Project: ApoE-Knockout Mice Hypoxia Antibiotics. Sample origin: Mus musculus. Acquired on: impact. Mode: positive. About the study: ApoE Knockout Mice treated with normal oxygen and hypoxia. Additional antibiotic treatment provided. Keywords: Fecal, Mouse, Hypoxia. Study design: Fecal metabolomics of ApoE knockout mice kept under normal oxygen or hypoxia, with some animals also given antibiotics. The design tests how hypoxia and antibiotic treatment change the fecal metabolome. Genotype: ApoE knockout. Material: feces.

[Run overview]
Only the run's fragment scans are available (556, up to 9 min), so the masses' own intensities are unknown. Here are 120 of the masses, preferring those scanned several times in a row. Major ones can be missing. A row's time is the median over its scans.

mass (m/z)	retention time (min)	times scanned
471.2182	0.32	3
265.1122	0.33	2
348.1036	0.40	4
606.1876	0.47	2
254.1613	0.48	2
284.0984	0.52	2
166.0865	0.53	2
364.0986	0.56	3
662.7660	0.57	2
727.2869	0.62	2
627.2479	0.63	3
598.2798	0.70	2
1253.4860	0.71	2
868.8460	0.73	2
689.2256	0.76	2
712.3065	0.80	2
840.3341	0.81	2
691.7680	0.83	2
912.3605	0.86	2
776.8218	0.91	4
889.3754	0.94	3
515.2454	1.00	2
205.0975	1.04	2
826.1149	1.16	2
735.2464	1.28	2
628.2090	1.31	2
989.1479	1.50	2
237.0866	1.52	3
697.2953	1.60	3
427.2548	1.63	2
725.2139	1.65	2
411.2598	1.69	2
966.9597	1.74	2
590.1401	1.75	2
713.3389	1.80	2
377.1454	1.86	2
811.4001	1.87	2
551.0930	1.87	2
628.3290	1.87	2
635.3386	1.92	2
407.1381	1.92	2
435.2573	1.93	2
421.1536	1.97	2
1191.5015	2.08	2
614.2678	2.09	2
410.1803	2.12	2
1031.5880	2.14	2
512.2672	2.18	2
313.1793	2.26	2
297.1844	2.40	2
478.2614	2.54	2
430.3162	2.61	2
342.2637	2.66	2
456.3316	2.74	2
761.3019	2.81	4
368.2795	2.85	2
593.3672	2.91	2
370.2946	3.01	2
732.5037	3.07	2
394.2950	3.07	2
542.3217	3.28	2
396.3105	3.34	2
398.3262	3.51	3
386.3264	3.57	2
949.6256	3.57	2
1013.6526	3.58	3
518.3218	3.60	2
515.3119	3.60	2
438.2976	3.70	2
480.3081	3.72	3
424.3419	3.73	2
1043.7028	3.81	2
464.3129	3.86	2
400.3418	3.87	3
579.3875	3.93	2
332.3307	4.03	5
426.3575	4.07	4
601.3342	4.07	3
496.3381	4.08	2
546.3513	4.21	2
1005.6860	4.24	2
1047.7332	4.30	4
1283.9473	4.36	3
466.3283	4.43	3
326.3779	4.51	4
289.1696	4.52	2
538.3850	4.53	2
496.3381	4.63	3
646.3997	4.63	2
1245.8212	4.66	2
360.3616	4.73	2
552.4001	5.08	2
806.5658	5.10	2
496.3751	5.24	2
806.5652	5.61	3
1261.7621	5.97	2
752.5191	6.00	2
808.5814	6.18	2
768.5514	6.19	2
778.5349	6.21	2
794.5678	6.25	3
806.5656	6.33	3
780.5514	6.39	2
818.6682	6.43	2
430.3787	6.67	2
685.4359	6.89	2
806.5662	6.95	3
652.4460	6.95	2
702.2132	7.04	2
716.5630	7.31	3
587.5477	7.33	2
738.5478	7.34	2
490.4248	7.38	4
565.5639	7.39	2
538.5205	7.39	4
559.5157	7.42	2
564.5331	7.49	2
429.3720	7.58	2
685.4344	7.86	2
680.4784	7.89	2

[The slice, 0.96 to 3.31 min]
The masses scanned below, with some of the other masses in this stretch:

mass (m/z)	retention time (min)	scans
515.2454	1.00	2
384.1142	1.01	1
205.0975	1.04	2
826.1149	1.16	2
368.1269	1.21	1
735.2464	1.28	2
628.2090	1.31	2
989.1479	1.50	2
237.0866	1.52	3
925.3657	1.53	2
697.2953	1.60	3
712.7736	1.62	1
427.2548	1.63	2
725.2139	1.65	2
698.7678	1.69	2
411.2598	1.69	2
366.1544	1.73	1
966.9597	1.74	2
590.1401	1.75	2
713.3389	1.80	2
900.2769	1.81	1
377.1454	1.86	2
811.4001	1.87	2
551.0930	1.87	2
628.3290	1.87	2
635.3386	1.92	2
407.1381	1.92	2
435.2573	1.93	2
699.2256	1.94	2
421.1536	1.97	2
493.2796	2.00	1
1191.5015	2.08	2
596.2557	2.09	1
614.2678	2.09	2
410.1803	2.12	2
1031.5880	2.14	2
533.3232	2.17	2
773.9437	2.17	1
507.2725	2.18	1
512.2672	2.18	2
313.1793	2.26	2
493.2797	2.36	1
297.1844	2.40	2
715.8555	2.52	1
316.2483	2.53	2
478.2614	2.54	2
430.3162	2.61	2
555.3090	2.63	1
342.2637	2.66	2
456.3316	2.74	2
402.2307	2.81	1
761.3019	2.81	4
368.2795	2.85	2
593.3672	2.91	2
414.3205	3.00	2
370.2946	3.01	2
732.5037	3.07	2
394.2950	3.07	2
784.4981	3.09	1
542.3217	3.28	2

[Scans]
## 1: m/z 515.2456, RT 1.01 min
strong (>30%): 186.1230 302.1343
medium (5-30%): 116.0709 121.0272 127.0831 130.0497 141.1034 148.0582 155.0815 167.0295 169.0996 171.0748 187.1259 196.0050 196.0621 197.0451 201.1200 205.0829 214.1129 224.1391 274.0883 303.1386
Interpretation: Ion C21H35N6O9+, likely [M+H]+ of C21H34N6O9; structure open. Confidence 0.92. Class: Carboxylic acids and derivatives. A better scan would help confirm this.
Possible structures for C21H34N6O9 [M+H]+ (probability):
19% CC(C)C(NC(=O)C(N)CC(N)=O)C(=O)N1CCCC1C(=O)NCC(=O)NC(CCC(=O)O)C(=O)O (in silico)
81% other

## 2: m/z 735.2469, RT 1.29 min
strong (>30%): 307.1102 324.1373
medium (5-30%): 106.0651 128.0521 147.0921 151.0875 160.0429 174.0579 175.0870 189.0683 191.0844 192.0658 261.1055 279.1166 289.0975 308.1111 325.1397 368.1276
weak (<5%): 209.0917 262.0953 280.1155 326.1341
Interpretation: Ion formula probably C32H43N6O10S2+. Confidence 0.89. Class: Carboxylic acids and derivatives.

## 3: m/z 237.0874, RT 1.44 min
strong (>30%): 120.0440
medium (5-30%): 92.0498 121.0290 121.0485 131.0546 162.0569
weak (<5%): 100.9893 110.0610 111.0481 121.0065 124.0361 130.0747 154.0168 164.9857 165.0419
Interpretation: [M+H]+ of C11H12N2O4, probably 2-[(4-acetamidobenzoyl)amino]acetic acid, CC(=O)Nc1ccc(C(=O)NCC(=O)O)cc1. Confidence 0.74. Class: Benzene and substituted derivatives.
Possible structures for C11H12N2O4 [M+H]+ (probability):
74% 2-[(4-acetamidobenzoyl)amino]acetic acid, CC(=O)Nc1ccc(C(=O)NCC(=O)O)cc1
26% other

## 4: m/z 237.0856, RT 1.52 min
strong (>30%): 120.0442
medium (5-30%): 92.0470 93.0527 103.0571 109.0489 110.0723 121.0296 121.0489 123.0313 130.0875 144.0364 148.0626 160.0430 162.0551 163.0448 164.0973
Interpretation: [M+H]+ of C11H12N2O4, probably 2-[(4-acetamidobenzoyl)amino]acetic acid, CC(=O)Nc1ccc(C(=O)NCC(=O)O)cc1. Confidence 0.72. Class: Benzene and substituted derivatives.
Possible structures for C11H12N2O4 [M+H]+ (probability):
72% 2-[(4-acetamidobenzoyl)amino]acetic acid, CC(=O)Nc1ccc(C(=O)NCC(=O)O)cc1
28% other

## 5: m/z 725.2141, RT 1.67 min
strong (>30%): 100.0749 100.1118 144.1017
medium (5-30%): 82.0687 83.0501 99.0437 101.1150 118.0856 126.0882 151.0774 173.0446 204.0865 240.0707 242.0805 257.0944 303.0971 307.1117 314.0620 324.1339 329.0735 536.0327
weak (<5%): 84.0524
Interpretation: Low-mass fragments fit 118.0856 C5H12NO2+, 100.1118 C6H14N+.

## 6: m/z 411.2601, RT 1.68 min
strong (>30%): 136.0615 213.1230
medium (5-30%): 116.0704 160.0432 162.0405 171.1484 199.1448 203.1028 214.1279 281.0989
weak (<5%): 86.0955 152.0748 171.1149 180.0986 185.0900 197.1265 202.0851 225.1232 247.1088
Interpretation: Tentatively CC(C)C(N)C(=O)NC(C(=O)N1CCCC1C(=O)N1CCCC1C(=O)O)C(C)C or a related isomer (C20H34N4O5, [M+H]+). Confidence 0.61. Class: Polypeptides.

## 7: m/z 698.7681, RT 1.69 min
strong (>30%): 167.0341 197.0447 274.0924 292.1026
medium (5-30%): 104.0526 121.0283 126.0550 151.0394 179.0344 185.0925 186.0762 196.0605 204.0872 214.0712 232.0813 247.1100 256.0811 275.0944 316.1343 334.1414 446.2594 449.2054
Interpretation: Low-mass fragments fit 126.0550 C6H8NO2+.

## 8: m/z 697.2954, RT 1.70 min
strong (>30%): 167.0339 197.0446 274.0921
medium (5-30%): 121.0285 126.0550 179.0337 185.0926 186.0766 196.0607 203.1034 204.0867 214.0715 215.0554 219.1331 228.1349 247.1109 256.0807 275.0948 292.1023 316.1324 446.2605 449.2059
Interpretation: Low-mass fragments fit 126.0550 C6H8NO2+.

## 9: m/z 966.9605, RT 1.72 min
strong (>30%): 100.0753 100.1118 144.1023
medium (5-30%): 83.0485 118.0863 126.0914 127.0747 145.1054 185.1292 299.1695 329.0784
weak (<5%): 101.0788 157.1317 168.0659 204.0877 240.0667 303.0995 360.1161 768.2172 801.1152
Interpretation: Low-mass fragments fit 144.1023 C7H14NO2+, 126.0914 C7H12NO+, 118.0863 C5H12NO2+, 100.1118 C6H14N+.

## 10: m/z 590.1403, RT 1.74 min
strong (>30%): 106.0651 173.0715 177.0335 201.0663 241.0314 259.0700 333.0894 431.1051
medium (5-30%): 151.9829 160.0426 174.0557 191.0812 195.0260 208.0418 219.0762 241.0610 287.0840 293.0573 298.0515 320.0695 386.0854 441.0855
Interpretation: Ion C22H32N5O8S3+, likely [M+H]+ of C22H31N5O8S3; structure open. Confidence 0.81.
Possible structures for C22H31N5O8S3 [M+H]+ (probability):
21% CC1(C)SC(C(NC(=O)C(N)c2ccccc2)C(=O)NC(CSSCC(N)C(=O)O)C(=O)O)NC1C(=O)O (in silico)
79% other

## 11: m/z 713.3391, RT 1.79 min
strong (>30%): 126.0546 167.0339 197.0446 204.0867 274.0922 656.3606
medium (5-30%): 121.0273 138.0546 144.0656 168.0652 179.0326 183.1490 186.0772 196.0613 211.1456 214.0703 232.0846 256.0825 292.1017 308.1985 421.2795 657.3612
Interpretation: Low-mass fragments fit 144.0656 C6H10NO3+.

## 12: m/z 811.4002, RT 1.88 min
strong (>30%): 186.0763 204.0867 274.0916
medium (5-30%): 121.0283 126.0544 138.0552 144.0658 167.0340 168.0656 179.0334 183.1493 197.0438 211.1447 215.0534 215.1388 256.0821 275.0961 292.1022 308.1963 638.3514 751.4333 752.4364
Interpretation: Low-mass fragments fit 168.0656 C8H10NO3+, 144.0658 C6H10NO3+, 138.0552 C7H8NO2+.

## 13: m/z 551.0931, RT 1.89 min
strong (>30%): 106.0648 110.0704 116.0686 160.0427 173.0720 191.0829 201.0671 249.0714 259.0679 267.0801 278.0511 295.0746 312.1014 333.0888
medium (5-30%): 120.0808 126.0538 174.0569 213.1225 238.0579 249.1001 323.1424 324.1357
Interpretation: Low-mass fragments fit 120.0808 C8H10N+, 110.0704 C5H8N3+, 106.0648 C7H8N+.

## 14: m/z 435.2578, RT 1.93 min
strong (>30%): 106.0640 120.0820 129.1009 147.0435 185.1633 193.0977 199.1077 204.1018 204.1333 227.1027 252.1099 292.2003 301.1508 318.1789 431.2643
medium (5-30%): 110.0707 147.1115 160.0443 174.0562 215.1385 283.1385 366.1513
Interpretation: Ion formula probably C22H35N4O5+. A better scan would help confirm this. Confidence 0.60.

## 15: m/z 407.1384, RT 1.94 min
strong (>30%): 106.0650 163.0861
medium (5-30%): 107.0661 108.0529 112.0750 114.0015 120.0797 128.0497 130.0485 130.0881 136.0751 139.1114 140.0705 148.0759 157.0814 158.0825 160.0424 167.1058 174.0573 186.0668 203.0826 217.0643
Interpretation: Tentatively CC1(C)SC2C(NC(=O)C(NC(=O)CN)c3ccccc3)C(=O)N2C1C(=O)O or a related isomer (C18H22N4O5S, [M+H]+). Confidence 0.51. Class: Peptidomimetics.
Possible structures for C18H22N4O5S [M+H]+ (probability):
38% CC1(C)SC2C(NC(=O)C(NC(=O)CN)c3ccccc3)C(=O)N2C1C(=O)O
7% CNC(=O)NC(C(=O)NC1C(=O)N2C1SC(C)(C)C2C(=O)O)c1ccccc1
55% other

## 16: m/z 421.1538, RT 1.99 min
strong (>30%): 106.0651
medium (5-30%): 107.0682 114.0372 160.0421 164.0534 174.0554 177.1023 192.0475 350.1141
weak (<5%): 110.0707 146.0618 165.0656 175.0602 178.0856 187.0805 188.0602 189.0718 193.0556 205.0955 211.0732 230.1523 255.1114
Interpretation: Tentatively CC(N)C(=O)NC(C(=O)NC1C(=O)N2C1SC(C)(C)C2C(=O)O)c1ccccc1 or a related isomer (C19H24N4O5S, [M+H]+). Confidence 0.59. Class: Peptidomimetics.

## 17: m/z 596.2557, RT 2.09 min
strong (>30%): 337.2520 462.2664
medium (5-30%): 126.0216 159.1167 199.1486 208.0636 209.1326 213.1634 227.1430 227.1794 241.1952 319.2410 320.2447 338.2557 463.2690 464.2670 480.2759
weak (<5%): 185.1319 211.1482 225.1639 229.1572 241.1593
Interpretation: Tentatively 3-Sulfocholyltaurine, CC(CCC(=O)NCCS(=O)(=O)O)C1CCC2C3C(O)CC4CC(OS(=O)(=O)O)CCC4(C)C3CC(O)C12C or a related isomer (C26H45NO10S2, [M+H]+). Confidence 0.53. Class: Steroids and steroid derivatives.
Possible structures for C26H45NO10S2 [M+H]+ (probability):
40% 3-Sulfocholyltaurine, CC(CCC(=O)NCCS(=O)(=O)O)C1CCC2C3C(O)CC4CC(OS(=O)(=O)O)CCC4(C)C3CC(O)C12C
13% CC(CCC(=O)NCCS(=O)(=O)O)C1CCC2C3C(OS(=O)(=O)O)CC4CC(O)CCC4(C)C3CC(O)C12C
6% CC(CCC(=O)NCCS(=O)(=O)O)C1CCC2C3C(OS(=O)(=O)O)C(O)C4CC(O)CCC4(C)C3CCC12C
41% other

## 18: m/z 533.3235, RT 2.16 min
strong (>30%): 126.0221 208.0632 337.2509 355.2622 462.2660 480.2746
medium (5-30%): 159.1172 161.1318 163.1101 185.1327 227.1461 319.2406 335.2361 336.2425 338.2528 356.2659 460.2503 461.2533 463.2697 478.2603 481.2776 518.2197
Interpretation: [M+NH4]+ of C26H45NO7S; probably taurohyocholic acid, CC(CCC(=O)NCCS(=O)(=O)O)C1CCC2C3C(O)C(O)C4CC(O)CCC4(C)C3CCC12C or a near isomer. Confidence 0.78. Class: Steroids and steroid derivatives.
Possible structures for C26H45NO7S [M+NH4]+ (probability):
47% taurohyocholic acid, CC(CCC(=O)NCCS(=O)(=O)O)C1CCC2C3C(O)C(O)C4CC(O)CCC4(C)C3CCC12C
15% CC(CCC(=O)NCCS(=O)(=O)O)C1CCC2C3(O)CCC4CC(O)CCC4(C)C3CC(O)C12C
6% CC(CCC(=O)NCCS(=O)(=O)O)C1CCC2C3C(O)CC4CC(O)CCC4(C)C3(O)CCC12C
3% CC(CCC(=O)NCCS(=O)(=O)O)C1CCC2C3C(O)CC4(O)CC(O)CCC4(C)C3CCC12C
29% other

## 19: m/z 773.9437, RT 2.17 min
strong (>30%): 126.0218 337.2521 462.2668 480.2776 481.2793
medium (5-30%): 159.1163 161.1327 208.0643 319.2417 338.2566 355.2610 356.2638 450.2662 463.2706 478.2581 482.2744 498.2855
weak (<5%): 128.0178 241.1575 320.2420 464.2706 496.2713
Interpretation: Low-mass fragments fit 161.1327 C12H17+, 159.1163 C12H15+.

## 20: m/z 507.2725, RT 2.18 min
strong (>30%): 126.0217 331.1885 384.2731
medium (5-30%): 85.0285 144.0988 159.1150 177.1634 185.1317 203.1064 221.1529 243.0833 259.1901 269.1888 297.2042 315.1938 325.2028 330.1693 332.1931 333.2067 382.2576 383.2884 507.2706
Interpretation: Ion formula probably C23H43N2O8S+. A better scan would help confirm this. Confidence 0.74.

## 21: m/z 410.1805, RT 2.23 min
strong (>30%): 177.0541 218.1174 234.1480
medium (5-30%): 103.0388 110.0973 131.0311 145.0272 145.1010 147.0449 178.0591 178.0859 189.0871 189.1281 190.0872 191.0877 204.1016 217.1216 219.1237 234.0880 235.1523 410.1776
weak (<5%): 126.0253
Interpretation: Precursor loses C6H8O6 to 234.1480. Ion formula probably C20H28NO8+. A better scan would help confirm this. Confidence 0.78.

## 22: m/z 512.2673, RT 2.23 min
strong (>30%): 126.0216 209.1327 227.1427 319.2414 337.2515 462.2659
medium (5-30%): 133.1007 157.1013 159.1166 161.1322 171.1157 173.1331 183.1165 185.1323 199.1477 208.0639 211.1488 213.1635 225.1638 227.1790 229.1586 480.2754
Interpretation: Ion formula probably C26H42NO7S+. Confidence 0.59.

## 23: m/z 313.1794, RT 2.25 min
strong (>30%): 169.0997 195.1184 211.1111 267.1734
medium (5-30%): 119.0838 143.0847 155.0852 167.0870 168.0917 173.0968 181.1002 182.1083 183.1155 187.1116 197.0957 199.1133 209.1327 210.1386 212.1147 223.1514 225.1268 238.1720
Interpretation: Precursor loses CH2O2 to 267.1734. Ion C20H25O3+, likely [M+H]+ of C20H24O3; structure open. Confidence 0.87.
Possible structures for C20H24O3 [M+H]+ (probability):
26% CCc1c(C)ccc2c1C(=O)CC1C3(C)CCCC21COC3=O
8% C=C(C)c1ccc2c(c1)C(=O)CC1C(C)(C(=O)O)CCCC21C (in silico)
4% CCc1c(C)ccc2c1C(=O)CC1C3(C)CCCC21OCC3=O
62% other

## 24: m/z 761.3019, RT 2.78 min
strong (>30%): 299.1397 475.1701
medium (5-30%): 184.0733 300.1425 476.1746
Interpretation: Tentatively Bilirubin glucuronide, C=CC1=C(C)C(=Cc2[nH]c(Cc3[nH]c(C=C4NC(=O)C(C)=C4C=C)c(C)c3CCC(=O)O)c(CCC(=O)OC3OC(C(=O)O)C(O)C(O)C3O)c2C)NC1=O or a related isomer (C39H44N4O12, [M+H]+). Confidence 0.53. Class: Tetrapyrroles and derivatives.
Possible structures for C39H44N4O12 [M+H]+ (probability):
23% Bilirubin glucuronide, C=CC1=C(C)C(=Cc2[nH]c(Cc3[nH]c(C=C4NC(=O)C(C)=C4C=C)c(C)c3CCC(=O)O)c(CCC(=O)OC3OC(C(=O)O)C(O)C(O)C3O)c2C)NC1=O
21% mono(glucosyluronic acid)bilirubin, C=CC1=C(C)C(=Cc2[nH]c(Cc3[nH]c(C=C4NC(=O)C(C)=C4C=C)c(C)c3CCC(=O)OC3OC(C(=O)O)C(O)C(O)C3O)c(CCC(=O)O)c2C)NC1=O
3% C=CC1=C(C)C(=Cc2[nH]c(Cc3[nH]c(C=C4NC(=O)C(C)=C4C=C)c(C)c3CCC(=O)O)c(CCC(=O)OC3C(O)C(O)OC(C(=O)O)C3O)c2C)NC1=O
3% C=CC1=C(C)C(=Cc2[nH]c(Cc3[nH]c(C=C4NC(=O)C(C)=C4C=C)c(C)c3CCC(=O)O)c(CCC(=O)OC3C(O)OC(C(=O)O)C(O)C3O)c2C)NC1=O
50% other

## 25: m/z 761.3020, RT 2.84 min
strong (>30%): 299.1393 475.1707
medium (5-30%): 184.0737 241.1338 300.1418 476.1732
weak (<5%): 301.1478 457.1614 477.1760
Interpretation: Tentatively Bilirubin glucuronide, C=CC1=C(C)C(=Cc2[nH]c(Cc3[nH]c(C=C4NC(=O)C(C)=C4C=C)c(C)c3CCC(=O)O)c(CCC(=O)OC3OC(C(=O)O)C(O)C(O)C3O)c2C)NC1=O or a related isomer (C39H44N4O12, [M+H]+). Confidence 0.52. Class: Tetrapyrroles and derivatives.
Possible structures for C39H44N4O12 [M+H]+ (probability):
23% Bilirubin glucuronide, C=CC1=C(C)C(=Cc2[nH]c(Cc3[nH]c(C=C4NC(=O)C(C)=C4C=C)c(C)c3CCC(=O)O)c(CCC(=O)OC3OC(C(=O)O)C(O)C(O)C3O)c2C)NC1=O
21% mono(glucosyluronic acid)bilirubin, C=CC1=C(C)C(=Cc2[nH]c(Cc3[nH]c(C=C4NC(=O)C(C)=C4C=C)c(C)c3CCC(=O)OC3OC(C(=O)O)C(O)C(O)C3O)c(CCC(=O)O)c2C)NC1=O
3% C=CC1=C(C)C(=Cc2[nH]c(Cc3[nH]c(C=C4NC(=O)C(C)=C4C=C)c(C)c3CCC(=O)O)c(CCC(=O)OC3C(O)C(O)OC(C(=O)O)C3O)c2C)NC1=O
3% C=CC1=C(C)C(=Cc2[nH]c(Cc3[nH]c(C=C4NC(=O)C(C)=C4C=C)c(C)c3CCC(=O)O)c(CCC(=O)OC3C(O)OC(C(=O)O)C(O)C3O)c2C)NC1=O
50% other

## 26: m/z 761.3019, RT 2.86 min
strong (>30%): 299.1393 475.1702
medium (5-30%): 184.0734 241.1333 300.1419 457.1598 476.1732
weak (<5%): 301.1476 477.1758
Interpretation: Tentatively Bilirubin glucuronide, C=CC1=C(C)C(=Cc2[nH]c(Cc3[nH]c(C=C4NC(=O)C(C)=C4C=C)c(C)c3CCC(=O)O)c(CCC(=O)OC3OC(C(=O)O)C(O)C(O)C3O)c2C)NC1=O or a related isomer (C39H44N4O12, [M+H]+). Confidence 0.52. Class: Tetrapyrroles and derivatives.
Possible structures for C39H44N4O12 [M+H]+ (probability):
23% Bilirubin glucuronide, C=CC1=C(C)C(=Cc2[nH]c(Cc3[nH]c(C=C4NC(=O)C(C)=C4C=C)c(C)c3CCC(=O)O)c(CCC(=O)OC3OC(C(=O)O)C(O)C(O)C3O)c2C)NC1=O
21% mono(glucosyluronic acid)bilirubin, C=CC1=C(C)C(=Cc2[nH]c(Cc3[nH]c(C=C4NC(=O)C(C)=C4C=C)c(C)c3CCC(=O)OC3OC(C(=O)O)C(O)C(O)C3O)c(CCC(=O)O)c2C)NC1=O
3% C=CC1=C(C)C(=Cc2[nH]c(Cc3[nH]c(C=C4NC(=O)C(C)=C4C=C)c(C)c3CCC(=O)O)c(CCC(=O)OC3C(O)C(O)OC(C(=O)O)C3O)c2C)NC1=O
3% C=CC1=C(C)C(=Cc2[nH]c(Cc3[nH]c(C=C4NC(=O)C(C)=C4C=C)c(C)c3CCC(=O)O)c(CCC(=O)OC3C(O)OC(C(=O)O)C(O)C3O)c2C)NC1=O
50% other

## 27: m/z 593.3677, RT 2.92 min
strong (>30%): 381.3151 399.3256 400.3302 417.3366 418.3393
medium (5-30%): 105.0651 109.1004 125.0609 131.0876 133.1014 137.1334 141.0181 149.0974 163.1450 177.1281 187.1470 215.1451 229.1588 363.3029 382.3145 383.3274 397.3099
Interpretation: Precursor loses C6H8O6 to 417.3366. Composition C33H53O9+; not identified further.

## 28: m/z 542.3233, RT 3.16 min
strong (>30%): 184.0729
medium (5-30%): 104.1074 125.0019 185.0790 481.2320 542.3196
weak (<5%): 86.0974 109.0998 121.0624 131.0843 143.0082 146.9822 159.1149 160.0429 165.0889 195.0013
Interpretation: Probably LPC 20:5, C28H48NO7P, as [M+H]+. A better scan would help confirm this. Confidence 0.71.

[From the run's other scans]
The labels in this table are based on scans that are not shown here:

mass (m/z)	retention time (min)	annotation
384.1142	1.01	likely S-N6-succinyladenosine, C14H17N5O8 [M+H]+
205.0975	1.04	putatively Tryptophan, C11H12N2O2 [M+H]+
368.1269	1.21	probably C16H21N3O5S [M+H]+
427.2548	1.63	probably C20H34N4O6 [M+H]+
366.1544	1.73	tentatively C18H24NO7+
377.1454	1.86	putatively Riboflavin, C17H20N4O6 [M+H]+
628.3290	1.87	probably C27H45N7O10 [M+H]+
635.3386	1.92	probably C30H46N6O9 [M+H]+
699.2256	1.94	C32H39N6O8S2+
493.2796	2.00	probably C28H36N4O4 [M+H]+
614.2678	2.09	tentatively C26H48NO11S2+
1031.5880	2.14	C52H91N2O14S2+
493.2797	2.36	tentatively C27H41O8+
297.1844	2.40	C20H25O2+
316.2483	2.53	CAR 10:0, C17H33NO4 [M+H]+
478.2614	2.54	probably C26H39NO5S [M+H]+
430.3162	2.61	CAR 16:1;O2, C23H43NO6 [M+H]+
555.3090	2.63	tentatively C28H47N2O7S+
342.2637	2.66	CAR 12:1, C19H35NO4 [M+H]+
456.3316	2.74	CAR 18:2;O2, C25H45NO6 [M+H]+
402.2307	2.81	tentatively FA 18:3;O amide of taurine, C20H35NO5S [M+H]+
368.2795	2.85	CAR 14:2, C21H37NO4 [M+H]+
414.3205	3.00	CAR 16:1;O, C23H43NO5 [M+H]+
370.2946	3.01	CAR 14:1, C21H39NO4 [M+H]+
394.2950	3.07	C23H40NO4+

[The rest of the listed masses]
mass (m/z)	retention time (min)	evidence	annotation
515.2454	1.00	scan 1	probably C21H34N6O9 [M+H]+
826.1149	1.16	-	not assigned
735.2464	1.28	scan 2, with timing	probably [2M+H]+ of the molecule that gives 368.1269 (C16H21N3O5S)
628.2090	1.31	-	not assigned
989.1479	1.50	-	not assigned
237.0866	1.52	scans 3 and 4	likely 2-[(4-acetamidobenzoyl)amino]acetic acid, C11H12N2O4 [M+H]+
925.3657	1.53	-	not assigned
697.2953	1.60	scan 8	not assigned
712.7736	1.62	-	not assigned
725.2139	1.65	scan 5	not assigned
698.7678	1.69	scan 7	not assigned
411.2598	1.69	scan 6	tentatively CC(C)C(N)C(=O)NC(C(=O)N1CCCC1C(=O)N1CCCC1C(=O)O)C(C)C or an isomer, C20H34N4O5 [M+H]+
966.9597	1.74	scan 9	not assigned
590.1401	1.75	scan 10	probably C22H31N5O8S3 [M+H]+
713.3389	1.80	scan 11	not assigned
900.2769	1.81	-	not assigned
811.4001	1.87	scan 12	not assigned
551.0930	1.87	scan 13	not assigned
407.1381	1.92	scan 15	tentatively CC1(C)SC2C(NC(=O)C(NC(=O)CN)c3ccccc3)C(=O)N2C1C(=O)O or an isomer, C18H22N4O5S [M+H]+
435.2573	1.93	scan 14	tentatively C22H35N4O5+
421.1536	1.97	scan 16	tentatively CC(N)C(=O)NC(C(=O)NC1C(=O)N2C1SC(C)(C)C2C(=O)O)c1ccccc1 or an isomer, C19H24N4O5S [M+H]+
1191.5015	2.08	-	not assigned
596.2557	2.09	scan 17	tentatively 3-Sulfocholyltaurine or an isomer, C26H45NO10S2 [M+H]+
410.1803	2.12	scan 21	tentatively C20H28NO8+
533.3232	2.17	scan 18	likely taurohyocholic acid or an isomer, C26H45NO7S [M+NH4]+
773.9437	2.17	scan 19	not assigned
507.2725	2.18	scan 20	tentatively C23H43N2O8S+
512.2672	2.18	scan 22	tentatively C26H42NO7S+
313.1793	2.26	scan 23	probably C20H24O3 [M+H]+
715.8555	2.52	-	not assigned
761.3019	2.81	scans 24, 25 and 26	tentatively Bilirubin glucuronide or an isomer, C39H44N4O12 [M+H]+
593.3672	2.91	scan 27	probably C33H53O9+
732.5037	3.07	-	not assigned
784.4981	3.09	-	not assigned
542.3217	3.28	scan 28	likely LPC 20:5, C28H48NO7P [M+H]+

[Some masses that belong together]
- At 1.21 min, 2 masses probably come from one molecule, C16H21N3O5S: 368.1269 [M+H]+ and 735.2464 [2M+H]+.